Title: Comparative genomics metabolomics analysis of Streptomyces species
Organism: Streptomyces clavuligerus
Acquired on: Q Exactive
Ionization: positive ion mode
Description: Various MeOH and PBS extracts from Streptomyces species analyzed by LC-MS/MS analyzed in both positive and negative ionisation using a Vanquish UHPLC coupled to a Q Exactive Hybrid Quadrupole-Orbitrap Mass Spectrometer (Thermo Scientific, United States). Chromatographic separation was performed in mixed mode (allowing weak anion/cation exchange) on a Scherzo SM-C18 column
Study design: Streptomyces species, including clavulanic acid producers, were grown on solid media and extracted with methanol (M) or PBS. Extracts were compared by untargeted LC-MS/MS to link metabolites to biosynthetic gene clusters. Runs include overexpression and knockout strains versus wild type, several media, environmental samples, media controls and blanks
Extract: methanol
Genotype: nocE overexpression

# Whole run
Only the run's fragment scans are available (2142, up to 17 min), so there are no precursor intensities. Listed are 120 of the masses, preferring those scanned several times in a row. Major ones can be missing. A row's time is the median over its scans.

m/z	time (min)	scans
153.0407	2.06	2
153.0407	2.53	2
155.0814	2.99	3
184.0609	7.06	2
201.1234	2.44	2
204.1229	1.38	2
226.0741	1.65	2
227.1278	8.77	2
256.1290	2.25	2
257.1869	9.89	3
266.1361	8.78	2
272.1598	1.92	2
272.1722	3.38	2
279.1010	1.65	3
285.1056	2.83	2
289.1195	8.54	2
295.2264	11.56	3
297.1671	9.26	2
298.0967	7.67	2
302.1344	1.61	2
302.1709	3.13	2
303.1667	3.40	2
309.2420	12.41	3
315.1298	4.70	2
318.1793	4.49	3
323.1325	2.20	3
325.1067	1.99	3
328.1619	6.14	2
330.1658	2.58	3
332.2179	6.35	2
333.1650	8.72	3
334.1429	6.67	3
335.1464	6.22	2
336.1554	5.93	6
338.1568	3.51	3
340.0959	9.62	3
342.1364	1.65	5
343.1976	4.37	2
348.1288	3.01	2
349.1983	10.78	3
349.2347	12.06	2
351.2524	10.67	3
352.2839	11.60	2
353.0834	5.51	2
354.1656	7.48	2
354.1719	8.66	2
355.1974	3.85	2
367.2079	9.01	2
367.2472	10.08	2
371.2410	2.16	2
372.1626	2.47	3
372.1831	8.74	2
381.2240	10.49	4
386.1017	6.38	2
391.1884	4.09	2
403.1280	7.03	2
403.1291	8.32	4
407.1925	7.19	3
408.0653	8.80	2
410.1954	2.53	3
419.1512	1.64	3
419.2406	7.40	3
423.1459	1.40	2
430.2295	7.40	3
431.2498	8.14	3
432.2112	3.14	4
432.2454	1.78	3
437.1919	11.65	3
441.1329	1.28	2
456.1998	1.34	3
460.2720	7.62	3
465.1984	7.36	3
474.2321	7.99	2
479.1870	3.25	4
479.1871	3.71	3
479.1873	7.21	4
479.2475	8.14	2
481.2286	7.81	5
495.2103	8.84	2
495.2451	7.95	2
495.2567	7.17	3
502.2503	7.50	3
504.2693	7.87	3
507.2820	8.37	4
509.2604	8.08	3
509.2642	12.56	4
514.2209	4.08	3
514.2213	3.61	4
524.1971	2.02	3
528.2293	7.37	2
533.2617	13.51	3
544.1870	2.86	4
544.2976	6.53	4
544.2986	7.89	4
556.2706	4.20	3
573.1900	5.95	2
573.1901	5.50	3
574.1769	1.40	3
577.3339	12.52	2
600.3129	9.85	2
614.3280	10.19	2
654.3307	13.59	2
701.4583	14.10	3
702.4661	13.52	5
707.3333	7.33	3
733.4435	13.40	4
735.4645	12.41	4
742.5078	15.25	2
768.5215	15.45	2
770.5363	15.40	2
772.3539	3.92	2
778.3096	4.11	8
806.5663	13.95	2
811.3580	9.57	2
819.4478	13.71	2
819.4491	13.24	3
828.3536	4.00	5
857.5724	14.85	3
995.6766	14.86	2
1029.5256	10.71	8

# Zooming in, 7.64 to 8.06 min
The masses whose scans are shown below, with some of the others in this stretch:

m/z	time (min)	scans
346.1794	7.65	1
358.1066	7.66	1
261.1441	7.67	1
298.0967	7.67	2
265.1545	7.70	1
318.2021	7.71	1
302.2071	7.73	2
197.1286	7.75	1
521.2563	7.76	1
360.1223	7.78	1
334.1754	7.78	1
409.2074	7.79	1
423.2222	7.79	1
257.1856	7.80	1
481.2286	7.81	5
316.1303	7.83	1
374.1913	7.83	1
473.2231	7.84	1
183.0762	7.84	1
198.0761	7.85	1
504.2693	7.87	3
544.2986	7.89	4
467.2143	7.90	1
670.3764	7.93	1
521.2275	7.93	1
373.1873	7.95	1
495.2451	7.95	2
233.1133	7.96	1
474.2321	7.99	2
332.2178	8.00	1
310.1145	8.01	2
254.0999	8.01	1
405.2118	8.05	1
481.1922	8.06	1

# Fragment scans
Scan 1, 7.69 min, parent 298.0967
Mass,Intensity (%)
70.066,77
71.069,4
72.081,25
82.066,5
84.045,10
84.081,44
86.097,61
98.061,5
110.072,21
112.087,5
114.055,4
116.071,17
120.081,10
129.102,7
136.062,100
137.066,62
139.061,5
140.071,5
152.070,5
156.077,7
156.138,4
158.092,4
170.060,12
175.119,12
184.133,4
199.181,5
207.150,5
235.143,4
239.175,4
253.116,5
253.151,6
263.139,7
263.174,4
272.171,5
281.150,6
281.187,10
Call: [M+H]+ of C11H15N5O3S; best candidate, uncertain: 5'-methylthioadenosine, CSCC1OC(n2cnc3c(N)ncnc32)C(O)C1O. This scan alone may not settle the call.
Peaks:
  170.060 C3H12N3O3S+
  156.077 C6H10N3O2+
  152.070 C8H10NO2+
  140.071 C7H10NO2+
  139.061 C5H7N4O+
  136.062 C5H6N5+
  129.102 C6H13N2O+
  120.081 C8H10N+
  116.071 C5H10NO2+
  114.055 C5H8NO2+
  112.087 C5H10N3+
  110.072 C5H8N3+
  98.061 C5H8NO+
  86.097 C5H12N+
  84.081 C5H10N+
  84.045 C4H6NO+
  82.066 C5H8N+
  72.081 C4H10N+
  70.066 C4H8N+
Ranked candidates for C11H15N5O3S [M+H]+:
  5'-methylthioadenosine, CSCC1OC(n2cnc3c(N)ncnc32)C(O)C1O: 52%
  none of these: 48%

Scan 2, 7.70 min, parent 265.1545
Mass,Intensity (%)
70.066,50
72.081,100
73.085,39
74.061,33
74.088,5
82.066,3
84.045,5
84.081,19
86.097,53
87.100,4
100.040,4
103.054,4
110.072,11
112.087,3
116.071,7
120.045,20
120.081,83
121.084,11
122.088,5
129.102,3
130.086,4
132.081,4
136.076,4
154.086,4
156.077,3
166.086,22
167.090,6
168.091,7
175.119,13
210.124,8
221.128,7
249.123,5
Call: Likely formula C14H20N2O3 ([M+H]+, ion C14H21N2O3+). Class: Carboxylic acids and derivatives.
Peaks:
  221.128 C12H17N2O2+ loss of C2H4O
  166.086 C9H12NO2+ loss of C5H9NO
  120.081 C8H10N+
  120.045 C7H6NO+
  116.071 C5H10NO2+
  103.054 C8H7+
  86.097 C5H12N+
  84.081 C5H10N+
  84.045 C4H6NO+
  74.061 C3H8NO+
  72.081 C4H10N+
  70.066 C4H8N+

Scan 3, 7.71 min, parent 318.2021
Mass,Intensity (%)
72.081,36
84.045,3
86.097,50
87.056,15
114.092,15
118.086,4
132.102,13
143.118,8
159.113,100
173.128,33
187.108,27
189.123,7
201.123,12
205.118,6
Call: Likely formula C14H27N3O5 ([M+H]+, ion C14H28N3O5+). Class: Carboxylic acids and derivatives.
Peaks:
  205.118 C8H17N2O4+
  201.123 C9H17N2O3+
  189.123 C8H17N2O3+
  187.108 C8H15N2O3+
  173.128 C8H17N2O2+
  159.113 C7H15N2O2+
  143.118 C7H15N2O+
  132.102 C6H14NO2+
  114.092 C6H12NO+
  87.056 C3H7N2O+
  86.097 C5H12N+
  72.081 C4H10N+
Ranked candidates for C14H27N3O5 [M+H]+:
  Ser-Val-Ile, CCC(C)C(NC(=O)C(NC(=O)C(N)CO)C(C)C)C(=O)O: 20%
  Ser-Val-Leu, CC(C)CC(NC(=O)C(NC(=O)C(N)CO)C(C)C)C(=O)O: 15%
  Ser-Leu-Val, CC(C)CC(NC(=O)C(N)CO)C(=O)NC(C(=O)O)C(C)C: 7%
  none of these: 58%

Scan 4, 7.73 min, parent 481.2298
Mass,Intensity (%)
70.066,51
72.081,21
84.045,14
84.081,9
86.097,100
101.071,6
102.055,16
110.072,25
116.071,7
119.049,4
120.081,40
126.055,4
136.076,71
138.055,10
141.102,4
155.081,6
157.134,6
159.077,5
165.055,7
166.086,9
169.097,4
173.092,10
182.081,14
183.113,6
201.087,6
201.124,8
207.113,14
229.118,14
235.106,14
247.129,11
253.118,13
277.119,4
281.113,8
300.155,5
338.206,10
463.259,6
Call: Best ion formula, uncertain: C22H33N4O8+. This scan alone may not settle the call.
Peaks:
  300.155 C13H22N3O5+
  277.119 C14H17N2O4+
  253.118 C12H17N2O4+
  247.129 C10H19N2O5+
  229.118 C10H17N2O4+
  207.113 C11H15N2O2+
  201.124 C9H17N2O3+
  201.087 C8H13N2O4+
  183.113 C9H15N2O2+
  182.081 C9H12NO3+
  173.092 C7H13N2O3+
  169.097 C8H13N2O2+
  166.086 C9H12NO2+
  165.055 C9H9O3+
  159.077 C6H11N2O3+
  157.134 C8H17N2O+
  155.081 C7H11N2O2+
  141.102 C7H13N2O+
  138.055 C7H8NO2+
  136.076 C8H10NO+
  126.055 C6H8NO2+
  120.081 C8H10N+
  119.049 C8H7O+
  116.071 C5H10NO2+
  110.072 C5H8N3+
  102.055 C4H8NO2+
  101.071 C4H9N2O+
  86.097 C5H12N+
  84.081 C5H10N+
  84.045 C4H6NO+
  72.081 C4H10N+
  70.066 C4H8N+

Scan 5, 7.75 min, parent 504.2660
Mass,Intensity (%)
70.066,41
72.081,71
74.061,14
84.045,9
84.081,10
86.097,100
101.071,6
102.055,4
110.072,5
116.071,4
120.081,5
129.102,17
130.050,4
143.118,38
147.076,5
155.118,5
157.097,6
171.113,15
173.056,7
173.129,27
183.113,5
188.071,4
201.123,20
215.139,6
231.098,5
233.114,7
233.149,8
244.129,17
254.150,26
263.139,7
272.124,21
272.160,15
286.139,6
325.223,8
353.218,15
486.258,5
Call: Likely formula C21H37N5O9 ([M+H]+, ion C21H38N5O9+).
Peaks:
  486.258 C21H36N5O8+ loss of H2O
  286.139 C12H20N3O5+
  263.139 C14H19N2O3+
  254.150 C12H20N3O3+
  244.129 C10H18N3O4+
  233.114 C9H17N2O5+
  231.098 C9H15N2O5+
  215.139 C10H19N2O3+
  201.123 C9H17N2O3+
  188.071 C11H10NO2+
  183.113 C9H15N2O2+
  173.129 C8H17N2O2+
  173.056 C6H9N2O4+
  171.113 C8H15N2O2+
  157.097 C7H13N2O2+
  155.118 C8H15N2O+
  147.076 C5H11N2O3+
  143.118 C7H15N2O+
  130.050 C5H8NO3+
  129.102 C6H13N2O+
  120.081 C8H10N+
  110.072 C5H8N3+
  101.071 C4H9N2O+
  86.097 C5H12N+
  84.081 C5H10N+
  84.045 C4H6NO+
  74.061 C3H8NO+
  72.081 C4H10N+
  70.066 C4H8N+
Ranked candidates for C21H37N5O9 [M+H]+:
  CC(C)CC(NC(=O)C(CC(=O)O)NC(=O)CNC(=O)C(N)C(C)C)C(=O)NC(C(=O)O)C(C)O (in silico): 11%
  none of these: 89%

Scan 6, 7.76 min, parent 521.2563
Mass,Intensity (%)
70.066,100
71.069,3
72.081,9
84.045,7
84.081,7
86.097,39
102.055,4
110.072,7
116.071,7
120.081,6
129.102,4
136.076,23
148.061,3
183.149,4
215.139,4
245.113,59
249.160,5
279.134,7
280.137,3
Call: Small ions: 136.076 C8H10NO+, 120.081 C8H10N+, 116.071 C5H10NO2+, 110.072 C5H8N3+, 86.097 C5H12N+, 84.081 C5H10N+, 84.045 C4H6NO+, 72.081 C4H10N+. No confident formula. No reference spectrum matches.

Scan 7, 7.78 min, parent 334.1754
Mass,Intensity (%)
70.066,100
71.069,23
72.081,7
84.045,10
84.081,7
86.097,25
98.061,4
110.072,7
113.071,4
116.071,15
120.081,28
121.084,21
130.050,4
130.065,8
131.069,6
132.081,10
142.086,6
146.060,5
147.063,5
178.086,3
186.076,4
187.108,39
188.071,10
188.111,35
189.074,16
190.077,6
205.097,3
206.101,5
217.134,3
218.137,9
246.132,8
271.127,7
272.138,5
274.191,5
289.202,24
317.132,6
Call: Likely formula C17H23N3O4 ([M+H]+, ion C17H24N3O4+).
Peaks:
  188.071 C11H10NO2+
  187.108 C8H15N2O3+
  146.060 C9H8NO+
  142.086 C7H12NO2+
  132.081 C9H10N+
  130.065 C9H8N+
  120.081 C8H10N+
  116.071 C5H10NO2+
  110.072 C5H8N3+
  98.061 C5H8NO+
  86.097 C5H12N+
  84.081 C5H10N+
  84.045 C4H6NO+
  72.081 C4H10N+
  70.066 C4H8N+

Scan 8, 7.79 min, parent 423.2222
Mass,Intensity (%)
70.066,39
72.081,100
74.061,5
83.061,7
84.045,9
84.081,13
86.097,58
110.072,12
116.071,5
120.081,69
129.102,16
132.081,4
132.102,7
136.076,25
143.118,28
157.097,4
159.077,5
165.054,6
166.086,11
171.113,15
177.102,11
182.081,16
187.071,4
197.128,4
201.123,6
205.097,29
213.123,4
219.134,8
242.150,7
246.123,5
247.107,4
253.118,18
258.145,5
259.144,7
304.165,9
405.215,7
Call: Likely formula C20H30N4O6 ([M+H]+, ion C20H31N4O6+). Class: Polypeptides.
Peaks:
  405.215 C20H29N4O5+ loss of H2O
  304.165 C16H22N3O3+
  259.144 C15H19N2O2+
  258.145 C11H20N3O4+
  253.118 C12H17N2O4+
  247.107 C13H15N2O3+
  246.123 C13H16N3O2+
  242.150 C11H20N3O3+
  219.134 C9H19N2O4+
  213.123 C10H17N2O3+
  205.097 C11H13N2O2+
  201.123 C9H17N2O3+
  182.081 C9H12NO3+
  177.102 C10H13N2O+
  171.113 C8H15N2O2+
  166.086 C9H12NO2+
  165.054 C9H9O3+
  159.077 C6H11N2O3+
  157.097 C7H13N2O2+
  143.118 C7H15N2O+
  136.076 C8H10NO+
  132.102 C6H14NO2+
  132.081 C9H10N+
  129.102 C6H13N2O+
  120.081 C8H10N+
  116.071 C5H10NO2+
  110.072 C5H8N3+
  86.097 C5H12N+
  84.081 C5H10N+
  84.045 C4H6NO+
  83.061 C4H7N2+
  74.061 C3H8NO+
  72.081 C4H10N+
  70.066 C4H8N+

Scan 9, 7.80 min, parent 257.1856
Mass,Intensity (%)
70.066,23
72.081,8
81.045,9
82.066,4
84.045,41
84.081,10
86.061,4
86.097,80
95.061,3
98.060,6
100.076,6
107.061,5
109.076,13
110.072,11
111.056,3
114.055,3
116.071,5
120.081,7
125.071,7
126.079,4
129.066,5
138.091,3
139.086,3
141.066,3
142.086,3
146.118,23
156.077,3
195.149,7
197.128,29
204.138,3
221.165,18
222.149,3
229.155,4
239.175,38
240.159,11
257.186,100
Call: Likely formula C13H24N2O3 ([M+H]+, ion C13H25N2O3+).
Peaks:
  257.186 C13H25N2O3+ precursor
  240.159 C13H22NO3+ loss of NH3
  239.175 C13H23N2O2+ loss of H2O
  229.155 C11H21N2O3+ loss of C2H4
  221.165 C13H21N2O+ loss of 2 H2O
  204.138 C13H18NO+ loss of 2 H2O + NH3
  197.128 C10H17N2O2+ loss of C3H8O
  195.149 C11H19N2O+ loss of C2H6O2
  146.118 C7H16NO2+
  142.086 C7H12NO2+
  138.091 C8H12NO+
  129.066 C5H9N2O2+
  125.071 C6H9N2O+
  120.081 C8H10N+
  116.071 C5H10NO2+
  111.056 C5H7N2O+
  109.076 C6H9N2+
  107.061 C6H7N2+
  100.076 C5H10NO+
  98.060 C5H8NO+
  95.061 C5H7N2+
  86.097 C5H12N+
  86.061 C4H8NO+
  84.081 C5H10N+
  84.045 C4H6NO+
  82.066 C5H8N+
  81.045 C4H5N2+
  72.081 C4H10N+
  70.066 C4H8N+

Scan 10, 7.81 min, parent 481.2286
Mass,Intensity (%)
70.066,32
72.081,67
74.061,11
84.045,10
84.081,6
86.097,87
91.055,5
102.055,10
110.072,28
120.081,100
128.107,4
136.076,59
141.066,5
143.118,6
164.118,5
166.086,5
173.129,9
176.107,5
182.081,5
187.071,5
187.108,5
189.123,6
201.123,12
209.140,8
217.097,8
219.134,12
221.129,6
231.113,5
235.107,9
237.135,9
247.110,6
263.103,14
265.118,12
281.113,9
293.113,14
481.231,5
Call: Likely formula C22H32N4O8 ([M+H]+, ion C22H33N4O8+). This scan alone may not settle the call.
Peaks:
  481.231 C22H33N4O8+ precursor
  293.113 C14H17N2O5+
  281.113 C13H17N2O5+
  265.118 C13H17N2O4+
  263.103 C13H15N2O4+
  237.135 C11H17N4O2+
  235.107 C12H15N2O3+
  231.113 C13H15N2O2+
  221.129 C12H17N2O2+
  219.134 C9H19N2O4+
  217.097 C12H13N2O2+
  209.140 C10H17N4O+
  201.123 C9H17N2O3+
  189.123 C8H17N2O3+
  187.108 C8H15N2O3+
  187.071 C7H11N2O4+
  182.081 C9H12NO3+
  176.107 C11H14NO+
  173.129 C8H17N2O2+
  166.086 C9H12NO2+
  164.118 C9H14N3+
  143.118 C7H15N2O+
  141.066 C6H9N2O2+
  136.076 C8H10NO+
  128.107 C7H14NO+
  120.081 C8H10N+
  110.072 C5H8N3+
  102.055 C4H8NO2+
  91.055 C7H7+
  86.097 C5H12N+
  84.081 C5H10N+
  84.045 C4H6NO+
  74.061 C3H8NO+
  72.081 C4H10N+
  70.066 C4H8N+
Ranked candidates for C22H32N4O8 [M+H]+:
  CC(C)CC(N)C(=O)NCC(=O)NC(CCC(=O)O)C(=O)NC(Cc1ccc(O)cc1)C(=O)O (in silico): 10%
  CCC(C)C(N)C(=O)NCC(=O)NC(CCC(=O)O)C(=O)NC(Cc1ccc(O)cc1)C(=O)O (in silico): 3%
  none of these: 87%

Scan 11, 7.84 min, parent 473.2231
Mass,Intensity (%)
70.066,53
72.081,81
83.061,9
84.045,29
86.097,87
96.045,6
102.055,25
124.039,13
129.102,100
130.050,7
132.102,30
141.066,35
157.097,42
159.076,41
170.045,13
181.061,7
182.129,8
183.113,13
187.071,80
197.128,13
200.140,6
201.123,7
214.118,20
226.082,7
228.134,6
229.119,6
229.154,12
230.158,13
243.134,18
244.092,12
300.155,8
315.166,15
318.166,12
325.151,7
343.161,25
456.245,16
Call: Small ions: 170.045 C7H8NO4+, 159.076 C6H11N2O3+, 157.097 C7H13N2O2+, 141.066 C6H9N2O2+, 132.102 C6H14NO2+, 130.050 C5H8NO3+, 129.102 C6H13N2O+, 124.039 C6H6NO2+, 102.055 C4H8NO2+, 96.045 C5H6NO+, 86.097 C5H12N+, 84.045 C4H6NO+, 83.061 C4H7N2+, 72.081 C4H10N+, 70.066 C4H8N+. No confident formula. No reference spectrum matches.

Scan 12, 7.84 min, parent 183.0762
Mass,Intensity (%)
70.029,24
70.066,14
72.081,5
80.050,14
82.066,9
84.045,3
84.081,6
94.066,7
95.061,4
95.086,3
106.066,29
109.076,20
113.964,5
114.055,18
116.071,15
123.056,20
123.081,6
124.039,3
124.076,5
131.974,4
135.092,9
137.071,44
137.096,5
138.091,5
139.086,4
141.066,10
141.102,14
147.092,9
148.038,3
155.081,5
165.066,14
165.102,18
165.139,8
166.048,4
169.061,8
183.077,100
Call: Composition C8H11N2O3+; not identified further.
Peaks:
  183.077 C8H11N2O3+ precursor
  169.061 C7H9N2O3+ loss of CH2
  165.066 C8H9N2O2+ loss of H2O
  155.081 C7H11N2O2+ loss of CO
  141.066 C6H9N2O2+ loss of C2H2O
  139.086 C7H11N2O+ loss of CO2
  137.071 C7H9N2O+ loss of CH2O2
  124.076 C7H10NO+ loss of CHNO2
  124.039 C6H6NO2+ loss of C2H5NO
  123.056 C6H7N2O+ loss of C2H4O2
  116.071 C5H10NO2+ loss of C3HNO
  114.055 C5H8NO2+ loss of C3H3NO
  109.076 C6H9N2+ loss of C2H2O3
  106.066 C7H8N+ loss of CH3NO3
  95.086 C7H11+ loss of CN2O3
  95.061 C5H7N2+ loss of C3H4O3
  94.066 C6H8N+ loss of C2H3NO3
  84.081 C5H10N+ loss of C3HNO3
  84.045 C4H6NO+ loss of C4H5NO2
  82.066 C5H8N+
  80.050 C5H6N+
  70.066 C4H8N+
  70.029 C3H4NO+

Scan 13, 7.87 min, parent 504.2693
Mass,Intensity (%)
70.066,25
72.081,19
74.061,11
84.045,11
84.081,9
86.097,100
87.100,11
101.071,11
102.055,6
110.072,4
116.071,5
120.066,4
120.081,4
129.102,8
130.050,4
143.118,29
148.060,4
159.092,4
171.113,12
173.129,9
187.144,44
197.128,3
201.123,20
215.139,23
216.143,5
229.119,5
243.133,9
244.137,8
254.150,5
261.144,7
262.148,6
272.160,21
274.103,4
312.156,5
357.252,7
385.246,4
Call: Small ions: 173.129 C8H17N2O2+, 171.113 C8H15N2O2+, 143.118 C7H15N2O+, 129.102 C6H13N2O+, 102.055 C4H8NO2+, 101.071 C4H9N2O+, 86.097 C5H12N+, 84.081 C5H10N+, 84.045 C4H6NO+, 74.061 C3H8NO+, 72.081 C4H10N+, 70.066 C4H8N+. No confident formula. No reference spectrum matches.

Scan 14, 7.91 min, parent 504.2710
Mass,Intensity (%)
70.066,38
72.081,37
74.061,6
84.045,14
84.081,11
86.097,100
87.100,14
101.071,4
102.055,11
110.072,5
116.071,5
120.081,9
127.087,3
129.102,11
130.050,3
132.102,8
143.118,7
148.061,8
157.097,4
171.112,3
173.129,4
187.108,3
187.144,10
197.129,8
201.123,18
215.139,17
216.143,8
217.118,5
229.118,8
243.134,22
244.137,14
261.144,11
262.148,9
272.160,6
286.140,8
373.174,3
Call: Small ions: 143.118 C7H15N2O+, 132.102 C6H14NO2+, 129.102 C6H13N2O+, 120.081 C8H10N+, 116.071 C5H10NO2+, 110.072 C5H8N3+, 102.055 C4H8NO2+, 86.097 C5H12N+, 84.081 C5H10N+, 84.045 C4H6NO+, 74.061 C3H8NO+, 72.081 C4H10N+, 70.066 C4H8N+. No confident formula. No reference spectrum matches.

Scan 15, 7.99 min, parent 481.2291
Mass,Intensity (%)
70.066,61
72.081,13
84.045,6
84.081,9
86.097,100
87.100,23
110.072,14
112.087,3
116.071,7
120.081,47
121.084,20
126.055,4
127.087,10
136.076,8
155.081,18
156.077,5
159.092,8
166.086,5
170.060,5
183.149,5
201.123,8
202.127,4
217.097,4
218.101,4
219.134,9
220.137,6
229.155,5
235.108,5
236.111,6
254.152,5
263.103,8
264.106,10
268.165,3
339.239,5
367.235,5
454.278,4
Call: Likely formula C22H32N4O8 ([M+H]+, ion C22H33N4O8+). Class: Polypeptides. This scan alone may not settle the call.
Peaks:
  367.235 C18H31N4O4+
  263.103 C13H15N2O4+
  235.108 C12H15N2O3+
  229.155 C11H21N2O3+
  219.134 C9H19N2O4+
  201.123 C9H17N2O3+
  183.149 C10H19N2O+
  170.060 C11H8NO+
  166.086 C9H12NO2+
  159.092 C10H11N2+
  156.077 C6H10N3O2+
  155.081 C7H11N2O2+
  136.076 C8H10NO+
  127.087 C6H11N2O+
  120.081 C8H10N+
  116.071 C5H10NO2+
  110.072 C5H8N3+
  86.097 C5H12N+
  84.081 C5H10N+
  84.045 C4H6NO+
  72.081 C4H10N+
  70.066 C4H8N+

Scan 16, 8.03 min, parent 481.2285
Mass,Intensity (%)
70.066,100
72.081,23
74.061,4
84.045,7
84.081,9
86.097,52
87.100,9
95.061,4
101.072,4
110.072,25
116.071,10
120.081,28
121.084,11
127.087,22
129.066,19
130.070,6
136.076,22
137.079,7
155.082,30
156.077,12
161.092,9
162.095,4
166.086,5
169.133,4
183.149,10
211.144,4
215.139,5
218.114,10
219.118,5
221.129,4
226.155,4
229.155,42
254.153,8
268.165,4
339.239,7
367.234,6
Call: Likely formula C22H32N4O8 ([M+H]+, ion C22H33N4O8+). Class: Polypeptides. This scan alone may not settle the call.
Peaks:
  367.234 C18H31N4O4+
  229.155 C11H21N2O3+
  219.118 C17H15+
  218.114 C8H16N3O4+
  215.139 C10H19N2O3+
  211.144 C11H19N2O2+
  183.149 C10H19N2O+
  169.133 C9H17N2O+
  166.086 C9H12NO2+
  161.092 C6H13N2O3+
  156.077 C6H10N3O2+
  155.082 C7H11N2O2+
  136.076 C8H10NO+
  129.066 C5H9N2O2+
  127.087 C6H11N2O+
  120.081 C8H10N+
  116.071 C5H10NO2+
  110.072 C5H8N3+
  86.097 C5H12N+
  84.081 C5H10N+
  84.045 C4H6NO+
  74.061 C3H8NO+
  72.081 C4H10N+
  70.066 C4H8N+

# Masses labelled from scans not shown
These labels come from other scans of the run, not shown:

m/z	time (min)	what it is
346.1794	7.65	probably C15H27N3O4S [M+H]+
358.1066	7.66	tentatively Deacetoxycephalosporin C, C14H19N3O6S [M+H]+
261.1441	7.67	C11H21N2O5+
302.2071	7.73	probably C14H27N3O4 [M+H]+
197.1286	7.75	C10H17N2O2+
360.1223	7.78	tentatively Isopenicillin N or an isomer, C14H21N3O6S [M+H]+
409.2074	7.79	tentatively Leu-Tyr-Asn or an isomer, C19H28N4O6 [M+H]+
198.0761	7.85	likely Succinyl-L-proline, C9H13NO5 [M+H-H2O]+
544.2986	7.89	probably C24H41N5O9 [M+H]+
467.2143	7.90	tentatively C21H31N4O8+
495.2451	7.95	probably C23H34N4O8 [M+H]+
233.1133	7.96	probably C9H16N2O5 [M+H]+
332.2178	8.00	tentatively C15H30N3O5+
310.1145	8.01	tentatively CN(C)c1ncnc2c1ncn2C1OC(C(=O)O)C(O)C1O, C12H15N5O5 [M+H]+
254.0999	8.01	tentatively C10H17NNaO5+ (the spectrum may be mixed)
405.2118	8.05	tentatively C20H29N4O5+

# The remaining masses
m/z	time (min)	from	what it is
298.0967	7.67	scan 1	tentatively 5'-methylthioadenosine, C11H15N5O3S [M+H]+
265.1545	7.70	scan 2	probably C14H20N2O3 [M+H]+
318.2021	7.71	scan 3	probably C14H27N3O5 [M+H]+
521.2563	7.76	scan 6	unknown
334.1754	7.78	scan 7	probably C17H23N3O4 [M+H]+
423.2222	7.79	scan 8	probably C20H30N4O6 [M+H]+
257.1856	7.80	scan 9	probably C13H24N2O3 [M+H]+
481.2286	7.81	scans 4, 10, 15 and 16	probably C22H32N4O8 [M+H]+
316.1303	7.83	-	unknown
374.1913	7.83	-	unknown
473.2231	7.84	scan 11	unknown
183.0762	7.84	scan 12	C8H11N2O3+
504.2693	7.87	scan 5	probably C21H37N5O9 [M+H]+
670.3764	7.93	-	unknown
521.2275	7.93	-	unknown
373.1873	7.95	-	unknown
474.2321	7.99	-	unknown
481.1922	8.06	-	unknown